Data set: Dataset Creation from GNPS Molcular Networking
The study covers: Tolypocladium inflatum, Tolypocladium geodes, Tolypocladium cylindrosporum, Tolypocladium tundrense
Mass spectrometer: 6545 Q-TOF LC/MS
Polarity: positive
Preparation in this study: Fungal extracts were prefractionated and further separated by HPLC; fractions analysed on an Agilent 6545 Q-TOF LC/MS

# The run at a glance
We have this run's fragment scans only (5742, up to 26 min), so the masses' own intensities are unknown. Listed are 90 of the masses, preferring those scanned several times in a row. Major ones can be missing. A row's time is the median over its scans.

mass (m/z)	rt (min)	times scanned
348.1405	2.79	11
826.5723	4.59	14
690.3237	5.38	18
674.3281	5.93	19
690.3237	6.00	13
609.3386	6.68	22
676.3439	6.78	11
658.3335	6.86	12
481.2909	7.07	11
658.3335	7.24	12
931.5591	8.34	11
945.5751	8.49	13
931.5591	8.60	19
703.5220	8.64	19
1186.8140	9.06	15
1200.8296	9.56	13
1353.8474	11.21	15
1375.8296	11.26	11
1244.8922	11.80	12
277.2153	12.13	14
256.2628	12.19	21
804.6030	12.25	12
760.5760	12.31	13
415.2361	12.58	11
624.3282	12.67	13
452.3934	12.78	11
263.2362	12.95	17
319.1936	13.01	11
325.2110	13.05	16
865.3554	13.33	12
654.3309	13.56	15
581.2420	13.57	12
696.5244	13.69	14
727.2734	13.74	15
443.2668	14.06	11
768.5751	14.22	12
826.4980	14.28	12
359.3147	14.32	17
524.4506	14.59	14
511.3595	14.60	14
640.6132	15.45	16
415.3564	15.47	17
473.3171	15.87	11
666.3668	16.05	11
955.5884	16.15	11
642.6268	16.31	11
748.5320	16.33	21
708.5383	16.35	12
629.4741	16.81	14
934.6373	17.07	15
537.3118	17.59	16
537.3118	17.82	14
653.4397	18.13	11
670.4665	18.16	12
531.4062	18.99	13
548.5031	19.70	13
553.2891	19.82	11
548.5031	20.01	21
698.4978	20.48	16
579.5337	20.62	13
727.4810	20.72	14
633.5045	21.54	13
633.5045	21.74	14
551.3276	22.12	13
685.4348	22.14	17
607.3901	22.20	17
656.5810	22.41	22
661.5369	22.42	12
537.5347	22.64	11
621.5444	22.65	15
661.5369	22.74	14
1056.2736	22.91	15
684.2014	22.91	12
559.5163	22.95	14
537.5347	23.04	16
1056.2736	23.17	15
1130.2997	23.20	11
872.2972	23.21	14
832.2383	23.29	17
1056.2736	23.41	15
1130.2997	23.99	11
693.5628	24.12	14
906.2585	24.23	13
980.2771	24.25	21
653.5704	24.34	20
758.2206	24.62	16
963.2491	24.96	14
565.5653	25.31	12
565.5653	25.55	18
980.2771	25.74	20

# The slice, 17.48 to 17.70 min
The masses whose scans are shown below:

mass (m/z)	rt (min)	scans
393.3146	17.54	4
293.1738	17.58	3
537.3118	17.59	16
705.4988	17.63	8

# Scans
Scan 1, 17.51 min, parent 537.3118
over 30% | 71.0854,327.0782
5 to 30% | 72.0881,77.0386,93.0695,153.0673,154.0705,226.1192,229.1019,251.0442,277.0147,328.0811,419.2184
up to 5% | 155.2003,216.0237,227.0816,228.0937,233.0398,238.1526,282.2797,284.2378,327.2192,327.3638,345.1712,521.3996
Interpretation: Ion formula C33H46O4P+; adduct and structure open. Confidence 0.96.
Assigned peaks:
71.0854 C5H11+
77.0386 C6H5+
93.0695 C7H9+
153.0673 C5H14O3P+
229.1019 C18H13+
327.0782 C18H16O4P+

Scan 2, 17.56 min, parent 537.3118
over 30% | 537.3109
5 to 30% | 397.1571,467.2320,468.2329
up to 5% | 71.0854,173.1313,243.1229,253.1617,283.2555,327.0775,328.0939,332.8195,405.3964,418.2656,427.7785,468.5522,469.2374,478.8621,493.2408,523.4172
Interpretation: C33H46O4P+; most likely C33H45O4P as [M+H]+. No structure assigned. Confidence 0.73.
Assigned peaks:
71.0854 C5H11+
327.0775 C18H16O4P+
397.1571 C23H26O4P+ (loss of C10H20)
418.2656 C32H34+•
467.2320 C28H36O4P+ (loss of C5H10)
537.3109 precursor
Structure candidates for C33H45O4P [M+H]+, most likely first:
tris[4-(2-methylbutan-2-yl)phenyl] phosphate, CCC(C)(C)c1ccc(OP(=O)(Oc2ccc(C(C)(C)CC)cc2)Oc2ccc(C(C)(C)CC)cc2)cc1 (0.39)
tris[2-(2-methylbutan-2-yl)phenyl] phosphate, CCC(C)(C)c1ccccc1OP(=O)(Oc1ccccc1C(C)(C)CC)Oc1ccccc1C(C)(C)CC (0.04)
tris(4-pentylphenyl) phosphate, CCCCCc1ccc(OP(=O)(Oc2ccc(CCCCC)cc2)Oc2ccc(CCCCC)cc2)cc1 (0.03)
other (0.54)

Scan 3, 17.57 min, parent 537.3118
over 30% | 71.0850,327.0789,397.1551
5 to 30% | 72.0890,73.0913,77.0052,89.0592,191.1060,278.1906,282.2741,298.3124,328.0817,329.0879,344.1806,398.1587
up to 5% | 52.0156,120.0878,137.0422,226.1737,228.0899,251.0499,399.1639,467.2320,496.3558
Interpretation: Tentative composition C33H46O4P+. A better scan would help confirm this. Confidence 0.77.
Assigned peaks:
71.0850 C5H11+
327.0789 C18H16O4P+
397.1551 C23H26O4P+ (loss of C10H20)
Structure candidates for C33H45O4P [M+H]+, most likely first:
tris[2-(2-methylbutan-2-yl)phenyl] phosphate, CCC(C)(C)c1ccccc1OP(=O)(Oc1ccccc1C(C)(C)CC)Oc1ccccc1C(C)(C)CC (0.08)
(2-pentadecylphenyl) diphenyl phosphate, CCCCCCCCCCCCCCCc1ccccc1OP(=O)(Oc1ccccc1)Oc1ccccc1 (0.04)
tris(4-pentan-3-ylphenyl) phosphate, CCC(CC)c1ccc(OP(=O)(Oc2ccc(C(CC)CC)cc2)Oc2ccc(C(CC)CC)cc2)cc1 (0.03)
other (0.85)

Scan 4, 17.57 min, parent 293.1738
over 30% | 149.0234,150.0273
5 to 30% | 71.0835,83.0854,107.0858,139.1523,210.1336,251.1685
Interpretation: Ion formula C17H25O4+; adduct and structure open. A better scan would help confirm this. Confidence 0.91.
Assigned peaks:
83.0854 C6H11+
107.0858 C8H11+ (loss of C9H14O4)
149.0234 C8H5O3+ (loss of C9H20O)
Structure candidates for C17H24O4 [M+H]+, most likely first:
monoisononyl phthalate, CC(C)CCCCCCOC(=O)c1ccccc1C(=O)O (0.17)
2-(6-methyloctoxycarbonyl)benzoic acid, CCC(C)CCCCCOC(=O)c1ccccc1C(=O)O (0.06)
1-O-butyl 2-O-pentyl benzene-1,2-dicarboxylate, CCCCCOC(=O)c1ccccc1C(=O)OCCCC (0.06)
2-nonoxycarbonylbenzoic acid, CCCCCCCCCOC(=O)c1ccccc1C(=O)O (0.05)
2-(2-methyloctoxycarbonyl)benzoic acid, CCCCCCC(C)COC(=O)c1ccccc1C(=O)O (0.04)
other (0.62)

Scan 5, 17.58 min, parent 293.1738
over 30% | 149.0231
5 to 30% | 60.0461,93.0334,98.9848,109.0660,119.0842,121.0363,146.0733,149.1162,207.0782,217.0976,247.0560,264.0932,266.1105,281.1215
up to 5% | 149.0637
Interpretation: Tentative composition C17H25O4+. Confidence 0.69.
Assigned peaks:
93.0334 C6H5O+
149.0231 C8H5O3+ (loss of C9H20O)
149.1162 C7H17O3+ (loss of C10H8O)
Structure candidates for C17H24O4 [M+H]+, most likely first:
2-nonoxycarbonylbenzoic acid, CCCCCCCCCOC(=O)c1ccccc1C(=O)O (0.17)
monoisononyl phthalate, CC(C)CCCCCCOC(=O)c1ccccc1C(=O)O (0.13)
2-(6-methyloctoxycarbonyl)benzoic acid, CCC(C)CCCCCOC(=O)c1ccccc1C(=O)O (0.05)
other (0.65)

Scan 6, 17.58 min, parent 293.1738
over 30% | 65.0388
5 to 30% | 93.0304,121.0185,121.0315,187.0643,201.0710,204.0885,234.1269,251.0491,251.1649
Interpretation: Ion formula C17H25O4+; adduct and structure open. A better scan would help confirm this. Confidence 0.91.
Assigned peaks:
65.0388 C5H5+
251.1649 C15H23O3+ (loss of C2H2O)
Structure candidates for C17H24O4 [M+H]+, most likely first:
monoisononyl phthalate, CC(C)CCCCCCOC(=O)c1ccccc1C(=O)O (0.17)
2-(6-methyloctoxycarbonyl)benzoic acid, CCC(C)CCCCCOC(=O)c1ccccc1C(=O)O (0.06)
1-O-butyl 2-O-pentyl benzene-1,2-dicarboxylate, CCCCCOC(=O)c1ccccc1C(=O)OCCCC (0.06)
2-nonoxycarbonylbenzoic acid, CCCCCCCCCOC(=O)c1ccccc1C(=O)O (0.05)
2-(2-methyloctoxycarbonyl)benzoic acid, CCCCCCC(C)COC(=O)c1ccccc1C(=O)O (0.04)
other (0.62)

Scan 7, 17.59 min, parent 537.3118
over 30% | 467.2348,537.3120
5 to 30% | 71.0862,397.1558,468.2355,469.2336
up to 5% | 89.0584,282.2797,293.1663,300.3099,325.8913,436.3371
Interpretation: C33H46O4P+; most likely C33H45O4P as [M+H]+. No structure assigned. Confidence 0.75.
Assigned peaks:
71.0862 C5H11+
397.1558 C23H26O4P+ (loss of C10H20)
467.2348 C28H36O4P+ (loss of C5H10)
537.3120 precursor
Structure candidates for C33H45O4P [M+H]+, most likely first:
tris[4-(2-methylbutan-2-yl)phenyl] phosphate, CCC(C)(C)c1ccc(OP(=O)(Oc2ccc(C(C)(C)CC)cc2)Oc2ccc(C(C)(C)CC)cc2)cc1 (0.39)
tris[2-(2-methylbutan-2-yl)phenyl] phosphate, CCC(C)(C)c1ccccc1OP(=O)(Oc1ccccc1C(C)(C)CC)Oc1ccccc1C(C)(C)CC (0.04)
tris(4-pentylphenyl) phosphate, CCCCCc1ccc(OP(=O)(Oc2ccc(CCCCC)cc2)Oc2ccc(CCCCC)cc2)cc1 (0.03)
other (0.54)

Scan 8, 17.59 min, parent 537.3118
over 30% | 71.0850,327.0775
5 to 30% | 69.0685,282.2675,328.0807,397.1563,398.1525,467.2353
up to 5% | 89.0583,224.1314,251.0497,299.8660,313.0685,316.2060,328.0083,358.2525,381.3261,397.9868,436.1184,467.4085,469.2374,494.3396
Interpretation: Tentative composition C33H46O4P+. A better scan would help confirm this. Confidence 0.77.
Assigned peaks:
71.0850 C5H11+
327.0775 C18H16O4P+
397.1563 C23H26O4P+ (loss of C10H20)
467.2353 C28H36O4P+ (loss of C5H10)
Structure candidates for C33H45O4P [M+H]+, most likely first:
tris[2-(2-methylbutan-2-yl)phenyl] phosphate, CCC(C)(C)c1ccccc1OP(=O)(Oc1ccccc1C(C)(C)CC)Oc1ccccc1C(C)(C)CC (0.08)
(2-pentadecylphenyl) diphenyl phosphate, CCCCCCCCCCCCCCCc1ccccc1OP(=O)(Oc1ccccc1)Oc1ccccc1 (0.04)
tris(4-pentan-3-ylphenyl) phosphate, CCC(CC)c1ccc(OP(=O)(Oc2ccc(C(CC)CC)cc2)Oc2ccc(C(CC)CC)cc2)cc1 (0.03)
other (0.85)

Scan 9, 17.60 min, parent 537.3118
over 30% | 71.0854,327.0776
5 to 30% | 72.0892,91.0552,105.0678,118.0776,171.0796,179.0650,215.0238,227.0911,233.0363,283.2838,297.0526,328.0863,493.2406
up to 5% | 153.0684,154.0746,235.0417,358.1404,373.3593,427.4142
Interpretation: Tentative composition C33H46O4P+. Confidence 0.78.
Assigned peaks:
71.0854 C5H11+
171.0796 C12H11O+
233.0363 C12H10O3P+
327.0776 C18H16O4P+
Structure candidates for C33H45O4P [M+H]+, most likely first:
tris[2-(2-methylbutan-2-yl)phenyl] phosphate, CCC(C)(C)c1ccccc1OP(=O)(Oc1ccccc1C(C)(C)CC)Oc1ccccc1C(C)(C)CC (0.11)
(2-pentadecylphenyl) diphenyl phosphate, CCCCCCCCCCCCCCCc1ccccc1OP(=O)(Oc1ccccc1)Oc1ccccc1 (0.06)
tris(4-pentan-3-ylphenyl) phosphate, CCC(CC)c1ccc(OP(=O)(Oc2ccc(C(CC)CC)cc2)Oc2ccc(C(CC)CC)cc2)cc1 (0.04)
other (0.79)

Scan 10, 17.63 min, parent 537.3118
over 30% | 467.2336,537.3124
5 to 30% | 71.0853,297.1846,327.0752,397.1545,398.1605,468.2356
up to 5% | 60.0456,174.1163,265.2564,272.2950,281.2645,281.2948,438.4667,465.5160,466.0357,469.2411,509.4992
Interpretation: Tentative composition C33H46O4P+. Confidence 0.68.
Assigned peaks:
71.0853 C5H11+
397.1545 C23H26O4P+ (loss of C10H20)
467.2336 C28H36O4P+ (loss of C5H10)
537.3124 precursor
Structure candidates for C33H45O4P [M+H]+, most likely first:
tris[3-(2-methylbutan-2-yl)phenyl] phosphate, CCC(C)(C)c1cccc(OP(=O)(Oc2cccc(C(C)(C)CC)c2)Oc2cccc(C(C)(C)CC)c2)c1 (0.07)
tris[4-(2-methylbutan-2-yl)phenyl] phosphate, CCC(C)(C)c1ccc(OP(=O)(Oc2ccc(C(C)(C)CC)cc2)Oc2ccc(C(C)(C)CC)cc2)cc1 (0.04)
CCC(C)(C)c1ccc(OP(Oc2ccc(C(C)(C)CC)cc2)Oc2ccc(C(C)(C)CC)c(O)c2)cc1 (in silico) (0.04)
other (0.85)

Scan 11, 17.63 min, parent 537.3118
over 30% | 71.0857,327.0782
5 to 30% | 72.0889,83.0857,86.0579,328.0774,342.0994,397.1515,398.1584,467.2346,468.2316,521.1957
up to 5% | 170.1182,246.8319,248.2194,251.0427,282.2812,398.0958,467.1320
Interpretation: C33H46O4P+; most likely C33H45O4P as [M+H]+. No structure assigned. Confidence 0.75.
Assigned peaks:
71.0857 C5H11+
83.0857 C6H11+
327.0782 C18H16O4P+
342.0994 C19H19O4P+•
467.2346 C28H36O4P+ (loss of C5H10)
Structure candidates for C33H45O4P [M+H]+, most likely first:
tris[4-(2-methylbutan-2-yl)phenyl] phosphate, CCC(C)(C)c1ccc(OP(=O)(Oc2ccc(C(C)(C)CC)cc2)Oc2ccc(C(C)(C)CC)cc2)cc1 (0.42)
tris[2-(2-methylbutan-2-yl)phenyl] phosphate, CCC(C)(C)c1ccccc1OP(=O)(Oc1ccccc1C(C)(C)CC)Oc1ccccc1C(C)(C)CC (0.10)
other (0.48)

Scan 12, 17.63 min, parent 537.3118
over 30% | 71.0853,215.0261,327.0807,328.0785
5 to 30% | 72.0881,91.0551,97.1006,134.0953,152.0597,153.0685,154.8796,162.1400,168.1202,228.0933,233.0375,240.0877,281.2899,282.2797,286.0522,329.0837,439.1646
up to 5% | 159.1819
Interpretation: Tentative composition C33H46O4P+.

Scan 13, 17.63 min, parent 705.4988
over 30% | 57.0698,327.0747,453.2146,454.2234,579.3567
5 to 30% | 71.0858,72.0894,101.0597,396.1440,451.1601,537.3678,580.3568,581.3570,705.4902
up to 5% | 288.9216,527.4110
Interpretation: Fragments with one fitting formula: 71.0858 C5H11+, 57.0698 C4H9+.

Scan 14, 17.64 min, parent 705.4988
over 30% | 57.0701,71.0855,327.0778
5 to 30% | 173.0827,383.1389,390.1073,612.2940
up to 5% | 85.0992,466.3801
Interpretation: Fragments with one fitting formula: 71.0855 C5H11+, 57.0701 C4H9+.

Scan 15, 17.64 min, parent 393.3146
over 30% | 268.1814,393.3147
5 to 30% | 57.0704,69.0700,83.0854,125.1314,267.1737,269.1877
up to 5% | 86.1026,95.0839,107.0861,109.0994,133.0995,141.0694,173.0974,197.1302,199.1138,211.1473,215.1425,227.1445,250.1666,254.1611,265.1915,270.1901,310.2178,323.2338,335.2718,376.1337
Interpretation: Tentatively Ergosta-4,6,8(14),22-tetraen-3-one, CC(C)C(C)C=CC(C)C1CCC2=C3C=CC4=CC(=O)CCC4(C)C3CCC21C (C28H40O, [M+H]+). Confidence 0.64.
Assigned peaks:
57.0704 C4H9+
69.0700 C5H9+
83.0854 C6H11+
125.1314 C9H17+
141.0694 C11H9+
211.1473 C16H19+ (loss of C12H22O)
215.1425 C15H19O+ (loss of C13H22)
267.1737 C19H23O+ (loss of C9H18)
268.1814 C19H24O+•
335.2718 C25H35+ (loss of C3H6O)
393.3147 precursor
Structure candidates for C28H40O [M+H]+, most likely first:
Ergosta-4,6,8(14),22-tetraen-3-one, CC(C)C(C)C=CC(C)C1CCC2=C3C=CC4=CC(=O)CCC4(C)C3CCC21C (0.64)
other (0.36)

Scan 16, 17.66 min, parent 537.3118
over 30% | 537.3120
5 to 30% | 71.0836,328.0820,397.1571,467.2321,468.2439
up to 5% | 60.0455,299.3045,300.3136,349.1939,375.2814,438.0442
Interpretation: C33H46O4P+; most likely C33H45O4P as [M+H]+. No structure assigned. Confidence 0.78.
Assigned peaks:
397.1571 C23H26O4P+ (loss of C10H20)
467.2321 C28H36O4P+ (loss of C5H10)
468.2439 C28H37O4P+•
537.3120 precursor
Structure candidates for C33H45O4P [M+H]+, most likely first:
tris[4-(2-methylbutan-2-yl)phenyl] phosphate, CCC(C)(C)c1ccc(OP(=O)(Oc2ccc(C(C)(C)CC)cc2)Oc2ccc(C(C)(C)CC)cc2)cc1 (0.42)
tris[2-(2-methylbutan-2-yl)phenyl] phosphate, CCC(C)(C)c1ccccc1OP(=O)(Oc1ccccc1C(C)(C)CC)Oc1ccccc1C(C)(C)CC (0.10)
other (0.48)

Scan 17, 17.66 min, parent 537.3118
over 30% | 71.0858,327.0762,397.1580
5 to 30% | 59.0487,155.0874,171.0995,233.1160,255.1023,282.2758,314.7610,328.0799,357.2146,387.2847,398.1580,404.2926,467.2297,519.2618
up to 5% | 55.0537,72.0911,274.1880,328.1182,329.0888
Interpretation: Tentative composition C33H46O4P+. Confidence 0.68.
Assigned peaks:
55.0537 C4H7+
59.0487 C3H7O+
71.0858 C5H11+
327.0762 C18H16O4P+
397.1580 C23H26O4P+ (loss of C10H20)
Structure candidates for C33H45O4P [M+H]+, most likely first:
tris[2-(2-methylbutan-2-yl)phenyl] phosphate, CCC(C)(C)c1ccccc1OP(=O)(Oc1ccccc1C(C)(C)CC)Oc1ccccc1C(C)(C)CC (0.06)
CCC(C)(C)c1ccc(OP(Oc2ccc(C(C)(C)CC)cc2)Oc2ccc(C(C)(C)CC)c(O)c2)cc1 (in silico) (0.04)
CCC(C)(C)c1ccc(OP(Oc2ccc(C(C)(C)CC)cc2)Oc2ccc(C(C)(C)CC)cc2O)cc1 (in silico) (0.03)
other (0.87)

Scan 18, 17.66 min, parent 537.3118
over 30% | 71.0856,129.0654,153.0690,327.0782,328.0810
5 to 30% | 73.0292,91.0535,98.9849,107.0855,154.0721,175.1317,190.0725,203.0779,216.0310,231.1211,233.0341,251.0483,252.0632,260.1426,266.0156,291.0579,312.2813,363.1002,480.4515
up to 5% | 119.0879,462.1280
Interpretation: C33H46O4P+; most likely C33H45O4P as [M+H]+. No structure assigned. Confidence 0.92. Likely class: Organic phosphoric acids and derivatives. A better scan would help confirm this.
Assigned peaks:
71.0856 C5H11+
91.0535 C7H7+
98.9849 H4O4P+
107.0855 C8H11+
153.0690 C12H9+
327.0782 C18H16O4P+
Structure candidates for C33H45O4P [M+H]+, most likely first:
tris[4-(2-methylbutan-2-yl)phenyl] phosphate, CCC(C)(C)c1ccc(OP(=O)(Oc2ccc(C(C)(C)CC)cc2)Oc2ccc(C(C)(C)CC)cc2)cc1 (0.35)
tris[2-(2-methylbutan-2-yl)phenyl] phosphate, CCC(C)(C)c1ccccc1OP(=O)(Oc1ccccc1C(C)(C)CC)Oc1ccccc1C(C)(C)CC (0.13)
other (0.52)

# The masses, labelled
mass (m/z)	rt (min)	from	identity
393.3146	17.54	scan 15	tentatively Ergosta-4,6,8(14),22-tetraen-3-one, C28H40O [M+H]+
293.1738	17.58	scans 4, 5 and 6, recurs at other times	probably C17H25O4+ (perhaps background, or a peak's tail)
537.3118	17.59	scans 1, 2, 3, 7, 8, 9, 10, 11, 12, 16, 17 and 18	probably C33H45O4P [M+H]+
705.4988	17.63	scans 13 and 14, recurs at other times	unknown (perhaps background, or a peak's tail)